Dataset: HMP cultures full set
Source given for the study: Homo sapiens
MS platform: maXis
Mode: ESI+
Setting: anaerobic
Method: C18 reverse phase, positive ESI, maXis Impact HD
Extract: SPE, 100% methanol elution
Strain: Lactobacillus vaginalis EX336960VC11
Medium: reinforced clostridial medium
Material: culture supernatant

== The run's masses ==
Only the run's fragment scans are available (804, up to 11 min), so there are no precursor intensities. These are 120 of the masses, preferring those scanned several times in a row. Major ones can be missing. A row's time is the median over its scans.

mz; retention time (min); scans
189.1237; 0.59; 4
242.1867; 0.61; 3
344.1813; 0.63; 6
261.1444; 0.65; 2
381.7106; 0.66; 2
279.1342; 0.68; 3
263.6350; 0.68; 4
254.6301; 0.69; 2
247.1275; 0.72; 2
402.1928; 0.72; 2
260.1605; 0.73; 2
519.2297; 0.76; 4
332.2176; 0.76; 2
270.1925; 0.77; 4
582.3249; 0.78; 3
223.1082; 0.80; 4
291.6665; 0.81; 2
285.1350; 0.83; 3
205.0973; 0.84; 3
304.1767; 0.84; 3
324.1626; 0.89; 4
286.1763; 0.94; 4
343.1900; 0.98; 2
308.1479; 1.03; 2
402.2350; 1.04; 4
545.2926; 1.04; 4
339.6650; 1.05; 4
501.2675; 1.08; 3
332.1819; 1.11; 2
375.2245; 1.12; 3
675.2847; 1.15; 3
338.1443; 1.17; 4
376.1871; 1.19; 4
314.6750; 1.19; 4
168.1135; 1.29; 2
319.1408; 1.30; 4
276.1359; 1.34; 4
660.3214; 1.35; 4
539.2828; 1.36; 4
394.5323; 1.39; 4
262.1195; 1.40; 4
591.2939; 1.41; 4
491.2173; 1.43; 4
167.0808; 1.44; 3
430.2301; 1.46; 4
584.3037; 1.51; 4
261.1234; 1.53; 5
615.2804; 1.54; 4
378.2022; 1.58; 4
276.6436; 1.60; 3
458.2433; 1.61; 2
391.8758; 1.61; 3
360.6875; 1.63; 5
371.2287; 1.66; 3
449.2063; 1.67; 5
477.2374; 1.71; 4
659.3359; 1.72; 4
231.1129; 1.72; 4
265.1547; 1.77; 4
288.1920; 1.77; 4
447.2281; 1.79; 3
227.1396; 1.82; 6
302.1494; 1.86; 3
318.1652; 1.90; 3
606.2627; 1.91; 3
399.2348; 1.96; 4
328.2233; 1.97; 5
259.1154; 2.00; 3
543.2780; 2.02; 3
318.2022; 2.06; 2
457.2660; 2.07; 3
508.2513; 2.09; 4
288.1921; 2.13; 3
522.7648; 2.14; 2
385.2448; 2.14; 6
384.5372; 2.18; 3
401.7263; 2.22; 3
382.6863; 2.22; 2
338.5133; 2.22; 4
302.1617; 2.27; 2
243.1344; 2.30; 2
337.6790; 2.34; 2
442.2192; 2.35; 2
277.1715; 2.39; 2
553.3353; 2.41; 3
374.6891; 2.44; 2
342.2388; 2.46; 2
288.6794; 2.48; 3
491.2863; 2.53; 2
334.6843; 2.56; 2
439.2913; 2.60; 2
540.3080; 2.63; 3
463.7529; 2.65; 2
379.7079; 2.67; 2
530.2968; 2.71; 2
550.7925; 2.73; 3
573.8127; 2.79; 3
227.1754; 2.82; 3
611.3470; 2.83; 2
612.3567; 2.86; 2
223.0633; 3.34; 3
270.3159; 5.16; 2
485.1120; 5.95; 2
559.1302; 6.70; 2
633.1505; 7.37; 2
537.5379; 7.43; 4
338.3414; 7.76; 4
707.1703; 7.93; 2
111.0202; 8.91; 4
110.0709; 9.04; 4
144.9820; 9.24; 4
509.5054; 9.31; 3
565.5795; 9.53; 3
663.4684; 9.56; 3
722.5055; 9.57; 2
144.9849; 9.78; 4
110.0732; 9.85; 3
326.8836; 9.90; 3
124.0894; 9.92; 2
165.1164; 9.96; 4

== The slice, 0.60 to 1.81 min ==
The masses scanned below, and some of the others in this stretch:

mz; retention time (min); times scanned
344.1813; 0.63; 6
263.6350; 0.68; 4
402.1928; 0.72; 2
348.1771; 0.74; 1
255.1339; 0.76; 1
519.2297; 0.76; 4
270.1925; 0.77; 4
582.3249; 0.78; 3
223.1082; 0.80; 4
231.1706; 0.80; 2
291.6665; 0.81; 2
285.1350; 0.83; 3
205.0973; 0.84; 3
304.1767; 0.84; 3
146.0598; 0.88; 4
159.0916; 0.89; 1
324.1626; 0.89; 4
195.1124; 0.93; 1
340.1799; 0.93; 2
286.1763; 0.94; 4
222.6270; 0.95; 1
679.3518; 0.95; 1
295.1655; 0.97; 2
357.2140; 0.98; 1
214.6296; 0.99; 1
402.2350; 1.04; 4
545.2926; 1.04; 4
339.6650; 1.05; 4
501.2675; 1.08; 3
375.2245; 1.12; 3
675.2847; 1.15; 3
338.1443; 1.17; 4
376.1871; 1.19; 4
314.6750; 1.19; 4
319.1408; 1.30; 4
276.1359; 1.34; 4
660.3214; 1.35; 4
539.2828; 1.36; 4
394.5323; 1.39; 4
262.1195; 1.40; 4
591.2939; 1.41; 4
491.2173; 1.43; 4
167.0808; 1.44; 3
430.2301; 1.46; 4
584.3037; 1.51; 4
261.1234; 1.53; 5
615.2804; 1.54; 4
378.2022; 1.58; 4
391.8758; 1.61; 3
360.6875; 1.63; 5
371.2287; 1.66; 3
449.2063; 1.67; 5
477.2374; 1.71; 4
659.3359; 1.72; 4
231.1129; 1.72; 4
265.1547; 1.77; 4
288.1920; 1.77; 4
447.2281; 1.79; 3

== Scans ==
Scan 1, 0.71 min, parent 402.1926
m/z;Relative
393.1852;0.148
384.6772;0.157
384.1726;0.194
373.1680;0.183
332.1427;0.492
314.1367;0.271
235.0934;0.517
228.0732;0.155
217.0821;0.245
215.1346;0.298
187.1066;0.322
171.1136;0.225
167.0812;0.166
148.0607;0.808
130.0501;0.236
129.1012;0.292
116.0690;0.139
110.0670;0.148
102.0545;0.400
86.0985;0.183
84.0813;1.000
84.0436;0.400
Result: Small ions: 130.0501 C5H8NO3+, 102.0545 C4H8NO2+, 84.0813 C5H10N+. Often a marker: 84.0813 (lysine or pipecolate immonium); isomers are possible.

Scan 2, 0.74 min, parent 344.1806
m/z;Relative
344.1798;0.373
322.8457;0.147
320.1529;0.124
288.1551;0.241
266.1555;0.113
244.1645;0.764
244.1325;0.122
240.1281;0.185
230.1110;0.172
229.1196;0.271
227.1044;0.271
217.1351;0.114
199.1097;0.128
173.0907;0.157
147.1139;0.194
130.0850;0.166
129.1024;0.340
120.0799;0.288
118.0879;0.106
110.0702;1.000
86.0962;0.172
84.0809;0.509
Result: Likely formula C15H25N3O6 ([M+H]+, ion C15H26N3O6+).
Peak assignments: 344.1798 C15H26N3O6+ (precursor); 288.1551 C12H22N3O5+ loss of C3H4O; 244.1645 C11H22N3O3+; 229.1196 C13H15N3O+•; 227.1044 C13H13N3O+•; 173.0907 C7H13N2O3+; 130.0850 C6H12NO2+; 129.1024 C6H13N2O+; 120.0799 C8H10N+; 110.0702 C5H8N3+; 86.0962 C5H12N+; 84.0809 C5H10N+

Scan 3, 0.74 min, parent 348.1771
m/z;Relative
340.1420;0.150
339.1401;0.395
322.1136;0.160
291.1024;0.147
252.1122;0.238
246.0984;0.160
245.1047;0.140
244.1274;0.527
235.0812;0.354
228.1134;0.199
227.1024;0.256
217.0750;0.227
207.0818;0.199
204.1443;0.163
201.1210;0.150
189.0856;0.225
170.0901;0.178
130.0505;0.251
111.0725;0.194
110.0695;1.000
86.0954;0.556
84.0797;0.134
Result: Small ions: 86.0954 C5H12N+, 84.0797 C5H10N+. Often a marker: 86.0954 (leucine or isoleucine immonium); isomers are possible.

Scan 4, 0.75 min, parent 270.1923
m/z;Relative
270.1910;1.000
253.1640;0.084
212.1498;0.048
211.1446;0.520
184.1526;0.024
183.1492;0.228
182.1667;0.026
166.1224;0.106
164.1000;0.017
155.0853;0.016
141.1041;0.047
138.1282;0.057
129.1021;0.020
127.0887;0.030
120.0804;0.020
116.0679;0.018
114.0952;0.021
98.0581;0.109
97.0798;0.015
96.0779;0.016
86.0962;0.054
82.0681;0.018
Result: Tentatively cyclo(L-Leu-Arg), CC(C)CC1NC(=O)C(CCCNC(=N)N)NC1=O or a related isomer (C12H23N5O2, [M+H]+). Class: Carboxylic acids and derivatives.
Peak assignments: 270.1910 C12H24N5O2+ (precursor); 253.1640 C12H21N4O2+ loss of NH3; 211.1446 C11H19N2O2+ loss of CH5N3; 183.1492 C10H19N2O+ loss of C2H5N3O; 166.1224 C10H16NO+; 138.1282 C9H16N+; 86.0962 C5H12N+
Chance of each structure for C12H23N5O2 [M+H]+: cyclo(L-Leu-Arg), CC(C)CC1NC(=O)C(CCCNC(=N)N)NC1=O (44%); CCC(C)C1NC(=O)C(CCCNC(=N)N)NC1=O (in silico) (7%); not listed (49%)

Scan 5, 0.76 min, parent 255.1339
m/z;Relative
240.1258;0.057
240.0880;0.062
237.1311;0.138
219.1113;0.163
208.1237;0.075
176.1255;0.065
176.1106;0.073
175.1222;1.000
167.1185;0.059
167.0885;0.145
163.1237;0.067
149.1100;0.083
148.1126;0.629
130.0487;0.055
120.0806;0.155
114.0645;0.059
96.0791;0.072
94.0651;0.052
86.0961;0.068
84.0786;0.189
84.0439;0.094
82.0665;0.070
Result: Tentatively pyrraline, NC(CCCCn1c(C=O)ccc1CO)C(=O)O or a related isomer (C12H18N2O4, [M+H]+). Class: Carboxylic acids and derivatives.
Peak assignments: 219.1113 C12H15N2O2+ loss of 2 H2O; 175.1222 C11H15N2+ loss of CH4O4; 167.1185 C9H15N2O+ loss of C3H4O3; 163.1237 C10H15N2+ loss of C2H4O4; 148.1126 C10H14N+; 130.0487 C5H8NO3+; 120.0806 C8H10N+; 94.0651 C6H8N+; 86.0961 C5H12N+; 84.0439 C4H6NO+
Chance of each structure for C12H18N2O4 [M+H]+: pyrraline, NC(CCCCn1c(C=O)ccc1CO)C(=O)O (41%); not listed (59%)

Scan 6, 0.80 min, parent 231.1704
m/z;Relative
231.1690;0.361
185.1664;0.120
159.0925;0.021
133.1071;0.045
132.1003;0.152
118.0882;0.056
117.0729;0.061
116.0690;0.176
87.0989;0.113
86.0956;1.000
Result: Likely formula C11H22N2O3 ([M+H]+, ion C11H23N2O3+). Class: Carboxylic acids and derivatives. A better scan would help confirm this.
Peak assignments: 231.1690 C11H23N2O3+ (precursor); 132.1003 C6H14NO2+ loss of C5H9NO; 86.0956 C5H12N+

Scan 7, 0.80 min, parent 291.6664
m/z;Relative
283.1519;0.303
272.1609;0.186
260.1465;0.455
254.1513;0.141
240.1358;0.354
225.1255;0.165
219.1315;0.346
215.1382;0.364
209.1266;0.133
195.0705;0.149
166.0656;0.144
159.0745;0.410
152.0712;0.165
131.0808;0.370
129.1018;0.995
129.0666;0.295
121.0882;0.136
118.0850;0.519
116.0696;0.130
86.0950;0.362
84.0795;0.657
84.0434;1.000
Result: Small ions: 86.0950 C5H12N+, 84.0795 C5H10N+. Often a marker: 86.0950 (leucine or isoleucine immonium), 84.0795 (lysine or pipecolate immonium); isomers are possible.

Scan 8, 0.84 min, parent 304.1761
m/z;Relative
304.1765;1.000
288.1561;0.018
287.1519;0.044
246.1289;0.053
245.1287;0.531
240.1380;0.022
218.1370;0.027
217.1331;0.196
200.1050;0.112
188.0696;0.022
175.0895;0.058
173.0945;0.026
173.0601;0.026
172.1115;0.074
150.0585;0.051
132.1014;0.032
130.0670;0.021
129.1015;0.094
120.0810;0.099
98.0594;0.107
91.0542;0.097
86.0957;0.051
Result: Likely N=C(N)NCCCC1NC(=O)C(Cc2ccccc2)NC1=O or a close isomer (C15H21N5O2, [M+H]+). Class: Carboxylic acids and derivatives.
Peak assignments: 304.1765 C15H22N5O2+ (precursor); 245.1287 C14H17N2O2+ loss of CH5N3; 217.1331 C13H17N2O+ loss of C2H5N3O; 188.0696 C11H10NO2+; 173.0601 C11H9O2+; 172.1115 C12H14N+; 132.1014 C6H14NO2+; 129.1015 C6H13N2O+; 120.0810 C8H10N+; 98.0594 C5H8NO+; 91.0542 C7H7+; 86.0957 C5H12N+

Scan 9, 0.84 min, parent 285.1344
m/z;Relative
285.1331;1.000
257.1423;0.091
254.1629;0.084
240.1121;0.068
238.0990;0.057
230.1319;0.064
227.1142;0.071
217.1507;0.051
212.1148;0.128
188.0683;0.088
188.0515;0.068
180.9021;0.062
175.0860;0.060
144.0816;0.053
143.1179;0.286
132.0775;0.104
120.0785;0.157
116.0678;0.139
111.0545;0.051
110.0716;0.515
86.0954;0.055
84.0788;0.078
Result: Best ion formula, uncertain: C15H17N4O2+. A better scan would help confirm this.

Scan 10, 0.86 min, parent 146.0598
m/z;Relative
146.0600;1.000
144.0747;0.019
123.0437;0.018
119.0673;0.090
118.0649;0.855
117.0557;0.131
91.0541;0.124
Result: Ion formula C9H8NO+; adduct and structure open. A better scan would help confirm this.
Peak assignments: 146.0600 C9H8NO+ (precursor); 118.0649 C8H8N+ loss of CO; 91.0541 C7H7+ loss of C2HNO

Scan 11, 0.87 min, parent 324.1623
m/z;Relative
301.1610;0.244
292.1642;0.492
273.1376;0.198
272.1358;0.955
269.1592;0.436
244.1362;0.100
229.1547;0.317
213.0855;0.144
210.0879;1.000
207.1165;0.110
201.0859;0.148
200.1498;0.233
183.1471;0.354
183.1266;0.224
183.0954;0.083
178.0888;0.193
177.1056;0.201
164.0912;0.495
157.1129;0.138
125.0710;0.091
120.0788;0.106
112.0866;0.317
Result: Unassigned.

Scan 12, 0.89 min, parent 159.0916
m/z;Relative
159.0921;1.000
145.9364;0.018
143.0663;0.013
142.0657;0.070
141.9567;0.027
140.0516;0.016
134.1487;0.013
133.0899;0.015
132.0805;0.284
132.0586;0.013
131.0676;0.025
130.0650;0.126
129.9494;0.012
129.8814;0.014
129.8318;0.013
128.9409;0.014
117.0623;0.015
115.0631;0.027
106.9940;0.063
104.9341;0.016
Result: Ion formula C10H11N2+; adduct and structure open. A better scan would help confirm this.
Peak assignments: 159.0921 C10H11N2+ (precursor); 142.0657 C10H8N+ loss of NH3; 132.0805 C9H10N+ loss of HCN; 130.0650 C9H8N+ loss of CH3N
Chance of each structure: 1,2,3,4-tetrahydropyrrolo[2,3-b]indole, c1ccc2c3c([nH]c2c1)NCC3 as [M+H]+ (17%); 2-amino-1-(1H-indol-3-yl)ethanol, NCC(O)c1c[nH]c2ccccc12 as [M+H-H2O]+ (3%); not listed (80%)

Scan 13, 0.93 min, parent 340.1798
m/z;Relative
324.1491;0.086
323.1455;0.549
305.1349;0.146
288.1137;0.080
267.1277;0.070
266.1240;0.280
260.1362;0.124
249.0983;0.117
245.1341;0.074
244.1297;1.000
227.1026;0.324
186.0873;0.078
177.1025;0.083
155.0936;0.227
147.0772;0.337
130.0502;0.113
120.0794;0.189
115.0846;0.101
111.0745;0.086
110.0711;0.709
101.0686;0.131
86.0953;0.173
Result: Small ions: 130.0502 C5H8NO3+, 86.0953 C5H12N+. Often a marker: 86.0953 (leucine or isoleucine immonium); isomers are possible.

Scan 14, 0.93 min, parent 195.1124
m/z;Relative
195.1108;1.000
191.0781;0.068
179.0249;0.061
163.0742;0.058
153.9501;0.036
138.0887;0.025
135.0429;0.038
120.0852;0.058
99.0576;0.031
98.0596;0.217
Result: Best ion formula, uncertain: C10H15N2O2+.

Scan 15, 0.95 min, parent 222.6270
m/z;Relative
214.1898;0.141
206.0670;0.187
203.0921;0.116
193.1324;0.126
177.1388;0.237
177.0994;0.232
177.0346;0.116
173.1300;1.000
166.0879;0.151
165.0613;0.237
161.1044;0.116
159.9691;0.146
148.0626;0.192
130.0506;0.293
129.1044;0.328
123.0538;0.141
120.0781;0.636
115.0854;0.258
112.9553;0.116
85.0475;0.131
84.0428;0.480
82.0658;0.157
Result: Not annotated.

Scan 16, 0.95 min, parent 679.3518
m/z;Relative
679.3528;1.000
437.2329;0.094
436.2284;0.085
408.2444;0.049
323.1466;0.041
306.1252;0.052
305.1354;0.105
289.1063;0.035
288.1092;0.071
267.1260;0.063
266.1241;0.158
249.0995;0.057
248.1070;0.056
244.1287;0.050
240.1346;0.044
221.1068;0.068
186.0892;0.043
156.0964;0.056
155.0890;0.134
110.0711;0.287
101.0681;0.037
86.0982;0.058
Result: Best ion formula, uncertain: C29H47N10O9+.
Peak assignments: 679.3528 C29H47N10O9+ (precursor); 240.1346 C11H18N3O3+; 221.1068 C15H13N2+; 110.0711 C5H8N3+
Chance of each structure for C29H46N10O9 [M+H]+: CC(C)CC(NC(=O)CNC(=O)C(CCC(N)=O)NC(=O)C(N)Cc1cnc[nH]1)C(=O)N1CCCC1C(=O)NC(CCC(N)=O)C(=O)O (38%); CCC(C)C(NC(=O)C(CCC(N)=O)NC(=O)C(N)Cc1cnc[nH]1)C(=O)NC(CCC(N)=O)C(=O)NCC(=O)N1CCCC1C(=O)O (in silico) (3%); not listed (59%)

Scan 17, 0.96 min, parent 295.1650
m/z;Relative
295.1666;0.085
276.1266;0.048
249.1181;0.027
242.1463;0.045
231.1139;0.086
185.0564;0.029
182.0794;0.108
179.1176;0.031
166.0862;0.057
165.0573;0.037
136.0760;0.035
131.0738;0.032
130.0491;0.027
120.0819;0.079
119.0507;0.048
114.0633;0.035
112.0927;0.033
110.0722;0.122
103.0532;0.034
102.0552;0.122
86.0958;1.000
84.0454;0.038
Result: Tentatively H-Leu-Tyr-OH, CC(C)CC(N)C(=O)NC(Cc1ccc(O)cc1)C(=O)O or a related isomer (C15H22N2O4, [M+H]+). Class: Carboxylic acids and derivatives.
Peak assignments: 295.1666 C15H23N2O4+ (precursor); 231.1139 C13H15N2O2+; 182.0794 C9H12NO3+; 166.0862 C9H12NO2+; 102.0552 C4H8NO2+; 86.0958 C5H12N+

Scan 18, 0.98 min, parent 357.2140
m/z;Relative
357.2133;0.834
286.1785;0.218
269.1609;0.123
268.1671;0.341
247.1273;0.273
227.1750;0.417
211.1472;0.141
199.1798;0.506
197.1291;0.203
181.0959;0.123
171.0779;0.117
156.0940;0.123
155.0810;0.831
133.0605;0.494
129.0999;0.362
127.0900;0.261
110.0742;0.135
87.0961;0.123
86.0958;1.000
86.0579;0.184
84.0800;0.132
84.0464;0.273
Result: Best ion formula, uncertain: C16H29N4O5+. A better scan would help confirm this.
Peak assignments: 357.2133 C16H29N4O5+ (precursor); 269.1609 C12H21N4O3+ loss of C4H8O2; 247.1273 C10H19N2O5+; 227.1750 C12H23N2O2+; 199.1798 C11H23N2O+; 197.1291 C10H17N2O2+; 181.0959 C9H13N2O2+; 171.0779 C10H9N3+•; 156.0940 C12H12+•; 155.0810 C7H11N2O2+; 133.0605 C4H9N2O3+; 86.0958 C5H12N+; 84.0800 C5H10N+

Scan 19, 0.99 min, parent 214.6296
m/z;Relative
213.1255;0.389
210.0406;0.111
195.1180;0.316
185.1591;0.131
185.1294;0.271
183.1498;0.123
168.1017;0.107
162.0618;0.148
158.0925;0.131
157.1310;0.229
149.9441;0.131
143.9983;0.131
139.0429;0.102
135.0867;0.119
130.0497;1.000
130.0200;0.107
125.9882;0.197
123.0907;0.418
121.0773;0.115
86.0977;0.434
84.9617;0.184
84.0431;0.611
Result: No annotation.

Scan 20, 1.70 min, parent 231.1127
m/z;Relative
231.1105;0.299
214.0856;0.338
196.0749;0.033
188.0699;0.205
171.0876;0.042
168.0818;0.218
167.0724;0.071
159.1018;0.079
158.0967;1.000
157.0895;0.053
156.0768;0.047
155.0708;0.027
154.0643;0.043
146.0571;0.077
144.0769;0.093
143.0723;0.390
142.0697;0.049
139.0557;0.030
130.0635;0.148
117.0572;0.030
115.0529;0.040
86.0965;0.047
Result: Level 3: C13H14N2O2 | [M+H]+ | Tetrahydroharman-3-carboxylic acid or isomer | CC1NC(C(=O)O)Cc2c1[nH]c1ccccc21. Compound class: Alkaloids and derivatives / Harmala alkaloids.
Peak assignments: 231.1105 C13H15N2O2+ (precursor); 214.0856 C13H12NO2+ loss of NH3; 196.0749 C13H10NO+ loss of H2O + NH3; 188.0699 C11H10NO2+ loss of C2H5N; 158.0967 C11H12N+ loss of C2H3NO2; 154.0643 C11H8N+ loss of C2H7NO2; 143.0723 C10H9N+•; 115.0529 C9H7+

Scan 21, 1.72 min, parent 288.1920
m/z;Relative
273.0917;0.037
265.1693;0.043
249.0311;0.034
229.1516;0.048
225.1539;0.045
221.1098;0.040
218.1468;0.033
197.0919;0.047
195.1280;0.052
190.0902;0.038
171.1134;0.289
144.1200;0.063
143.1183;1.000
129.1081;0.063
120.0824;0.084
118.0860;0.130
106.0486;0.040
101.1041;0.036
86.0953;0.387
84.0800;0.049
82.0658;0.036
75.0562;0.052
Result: Likely formula C13H25N3O4 ([M+H]+, ion C13H26N3O4+). Class: Carboxylic acids and derivatives.
Peak assignments: 171.1134 C8H15N2O2+; 143.1183 C7H15N2O+; 118.0860 C5H12NO2+; 86.0953 C5H12N+; 84.0800 C5H10N+; 75.0562 C2H7N2O+
Chance of each structure for C13H25N3O4 [M+H]+: Gly-Ile-Val, CCC(C)C(NC(=O)CN)C(=O)NC(C(=O)O)C(C)C (20%); Gly-Leu-Val, CC(C)CC(NC(=O)CN)C(=O)NC(C(=O)O)C(C)C (10%); CCOC(=O)C(C)NC(=O)C(CC(C)C)NC(=O)CN (in silico) (3%); not listed (67%)

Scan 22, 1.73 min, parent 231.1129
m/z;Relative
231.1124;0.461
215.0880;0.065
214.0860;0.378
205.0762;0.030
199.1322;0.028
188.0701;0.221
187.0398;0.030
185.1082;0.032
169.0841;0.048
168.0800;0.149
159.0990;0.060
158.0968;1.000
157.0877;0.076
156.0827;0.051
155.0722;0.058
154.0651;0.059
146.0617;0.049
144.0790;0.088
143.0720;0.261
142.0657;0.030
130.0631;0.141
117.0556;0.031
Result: Tentative: Tetrahydroharman-3-carboxylic acid (C13H14N2O2, [M+H]+), OC(=O)C1Cc2c([nH]c3ccccc23)C(C)N1, or a close isomer. Compound class: Harmala alkaloids.
Peak assignments: 231.1124 C13H15N2O2+ (precursor); 214.0860 C13H12NO2+ loss of NH3; 188.0701 C11H10NO2+ loss of C2H5N; 185.1082 C12H13N2+ loss of CH2O2; 168.0800 C12H10N+ loss of CH5NO2; 158.0968 C11H12N+ loss of C2H3NO2; 154.0651 C11H8N+ loss of C2H7NO2; 143.0720 C10H9N+•; 142.0657 C10H8N+ loss of C3H7NO2

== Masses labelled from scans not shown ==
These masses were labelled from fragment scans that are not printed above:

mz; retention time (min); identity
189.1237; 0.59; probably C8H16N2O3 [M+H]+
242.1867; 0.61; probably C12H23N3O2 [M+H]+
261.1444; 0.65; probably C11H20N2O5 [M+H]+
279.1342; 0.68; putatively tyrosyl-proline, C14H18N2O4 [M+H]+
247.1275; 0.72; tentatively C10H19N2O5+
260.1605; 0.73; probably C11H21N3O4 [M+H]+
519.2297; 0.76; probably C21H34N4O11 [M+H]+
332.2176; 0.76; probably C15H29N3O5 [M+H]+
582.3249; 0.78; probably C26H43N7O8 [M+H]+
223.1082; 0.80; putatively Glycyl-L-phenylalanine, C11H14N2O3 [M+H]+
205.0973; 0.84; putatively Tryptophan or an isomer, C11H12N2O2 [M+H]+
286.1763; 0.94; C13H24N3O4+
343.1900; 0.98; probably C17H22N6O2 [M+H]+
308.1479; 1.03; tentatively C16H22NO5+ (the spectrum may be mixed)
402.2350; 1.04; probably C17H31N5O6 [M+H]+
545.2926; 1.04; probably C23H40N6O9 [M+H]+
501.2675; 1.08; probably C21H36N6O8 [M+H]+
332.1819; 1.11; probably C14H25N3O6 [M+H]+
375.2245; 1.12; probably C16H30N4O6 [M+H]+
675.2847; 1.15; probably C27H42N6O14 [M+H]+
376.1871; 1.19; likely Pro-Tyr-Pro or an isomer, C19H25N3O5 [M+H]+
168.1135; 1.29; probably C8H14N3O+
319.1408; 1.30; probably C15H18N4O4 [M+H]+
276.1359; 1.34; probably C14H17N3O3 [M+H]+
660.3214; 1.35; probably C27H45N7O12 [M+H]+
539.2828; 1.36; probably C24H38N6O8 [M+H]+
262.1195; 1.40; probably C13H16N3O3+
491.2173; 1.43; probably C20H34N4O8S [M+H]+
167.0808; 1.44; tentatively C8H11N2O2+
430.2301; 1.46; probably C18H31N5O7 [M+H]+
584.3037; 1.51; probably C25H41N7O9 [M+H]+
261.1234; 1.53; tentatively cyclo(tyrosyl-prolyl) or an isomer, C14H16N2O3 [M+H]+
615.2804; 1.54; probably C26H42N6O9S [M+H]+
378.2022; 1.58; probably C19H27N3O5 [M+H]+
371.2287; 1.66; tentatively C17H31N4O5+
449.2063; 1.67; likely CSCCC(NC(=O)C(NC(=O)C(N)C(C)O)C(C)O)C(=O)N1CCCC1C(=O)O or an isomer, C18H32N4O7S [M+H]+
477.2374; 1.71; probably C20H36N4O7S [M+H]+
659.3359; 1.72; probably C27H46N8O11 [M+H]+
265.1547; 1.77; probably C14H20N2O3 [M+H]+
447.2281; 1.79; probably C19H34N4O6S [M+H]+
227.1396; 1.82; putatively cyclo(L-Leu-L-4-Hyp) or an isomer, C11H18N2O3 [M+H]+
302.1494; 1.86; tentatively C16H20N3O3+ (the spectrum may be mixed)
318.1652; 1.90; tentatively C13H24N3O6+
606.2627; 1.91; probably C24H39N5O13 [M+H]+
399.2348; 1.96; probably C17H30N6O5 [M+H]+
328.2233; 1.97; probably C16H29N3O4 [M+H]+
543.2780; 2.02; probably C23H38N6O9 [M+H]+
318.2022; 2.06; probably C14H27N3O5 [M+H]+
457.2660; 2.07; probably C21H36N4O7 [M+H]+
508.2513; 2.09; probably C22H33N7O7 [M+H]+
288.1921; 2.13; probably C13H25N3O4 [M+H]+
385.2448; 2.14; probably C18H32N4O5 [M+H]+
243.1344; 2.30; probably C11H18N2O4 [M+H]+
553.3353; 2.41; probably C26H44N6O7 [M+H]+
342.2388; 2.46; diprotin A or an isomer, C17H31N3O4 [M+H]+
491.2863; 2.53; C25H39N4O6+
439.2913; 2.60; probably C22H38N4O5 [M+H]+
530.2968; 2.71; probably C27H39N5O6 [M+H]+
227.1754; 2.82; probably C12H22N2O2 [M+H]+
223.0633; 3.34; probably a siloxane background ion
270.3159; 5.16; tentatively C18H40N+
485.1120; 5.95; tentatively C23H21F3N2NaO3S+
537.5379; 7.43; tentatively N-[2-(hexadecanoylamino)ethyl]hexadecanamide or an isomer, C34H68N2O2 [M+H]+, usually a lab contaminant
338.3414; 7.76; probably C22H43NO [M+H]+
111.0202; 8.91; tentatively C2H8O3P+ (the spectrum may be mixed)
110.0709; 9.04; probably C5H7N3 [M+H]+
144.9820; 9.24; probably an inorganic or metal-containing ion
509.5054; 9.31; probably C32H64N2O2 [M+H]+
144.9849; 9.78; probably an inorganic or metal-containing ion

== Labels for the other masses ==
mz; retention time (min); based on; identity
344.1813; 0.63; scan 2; probably C15H25N3O6 [M+H]+
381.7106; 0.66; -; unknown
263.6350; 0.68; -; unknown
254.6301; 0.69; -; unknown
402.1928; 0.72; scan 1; unknown
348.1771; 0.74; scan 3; unknown
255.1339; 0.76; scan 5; tentatively pyrraline or an isomer, C12H18N2O4 [M+H]+
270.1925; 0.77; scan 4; tentatively cyclo(L-Leu-Arg) or an isomer, C12H23N5O2 [M+H]+
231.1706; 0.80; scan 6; probably C11H22N2O3 [M+H]+
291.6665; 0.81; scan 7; unknown
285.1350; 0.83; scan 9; tentatively C15H17N4O2+
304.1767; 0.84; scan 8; likely N=C(N)NCCCC1NC(=O)C(Cc2ccccc2)NC1=O or an isomer, C15H21N5O2 [M+H]+
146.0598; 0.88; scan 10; probably C9H8NO+
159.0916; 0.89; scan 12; probably C10H11N2+
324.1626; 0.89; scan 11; unknown
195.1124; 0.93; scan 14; tentatively C10H15N2O2+
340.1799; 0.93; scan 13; unknown
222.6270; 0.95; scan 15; unknown
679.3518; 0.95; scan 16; tentatively C29H47N10O9+
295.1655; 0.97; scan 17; tentatively H-Leu-Tyr-OH or an isomer, C15H22N2O4 [M+H]+
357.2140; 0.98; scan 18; tentatively C16H29N4O5+
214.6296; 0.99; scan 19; unknown
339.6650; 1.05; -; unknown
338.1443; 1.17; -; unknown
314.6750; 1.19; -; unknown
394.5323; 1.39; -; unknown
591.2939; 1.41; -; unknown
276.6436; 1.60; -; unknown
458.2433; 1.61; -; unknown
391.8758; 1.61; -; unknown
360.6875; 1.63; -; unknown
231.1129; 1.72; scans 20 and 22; tentatively Tetrahydroharman-3-carboxylic acid or an isomer, C13H14N2O2 [M+H]+
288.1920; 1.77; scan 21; probably C13H25N3O4 [M+H]+
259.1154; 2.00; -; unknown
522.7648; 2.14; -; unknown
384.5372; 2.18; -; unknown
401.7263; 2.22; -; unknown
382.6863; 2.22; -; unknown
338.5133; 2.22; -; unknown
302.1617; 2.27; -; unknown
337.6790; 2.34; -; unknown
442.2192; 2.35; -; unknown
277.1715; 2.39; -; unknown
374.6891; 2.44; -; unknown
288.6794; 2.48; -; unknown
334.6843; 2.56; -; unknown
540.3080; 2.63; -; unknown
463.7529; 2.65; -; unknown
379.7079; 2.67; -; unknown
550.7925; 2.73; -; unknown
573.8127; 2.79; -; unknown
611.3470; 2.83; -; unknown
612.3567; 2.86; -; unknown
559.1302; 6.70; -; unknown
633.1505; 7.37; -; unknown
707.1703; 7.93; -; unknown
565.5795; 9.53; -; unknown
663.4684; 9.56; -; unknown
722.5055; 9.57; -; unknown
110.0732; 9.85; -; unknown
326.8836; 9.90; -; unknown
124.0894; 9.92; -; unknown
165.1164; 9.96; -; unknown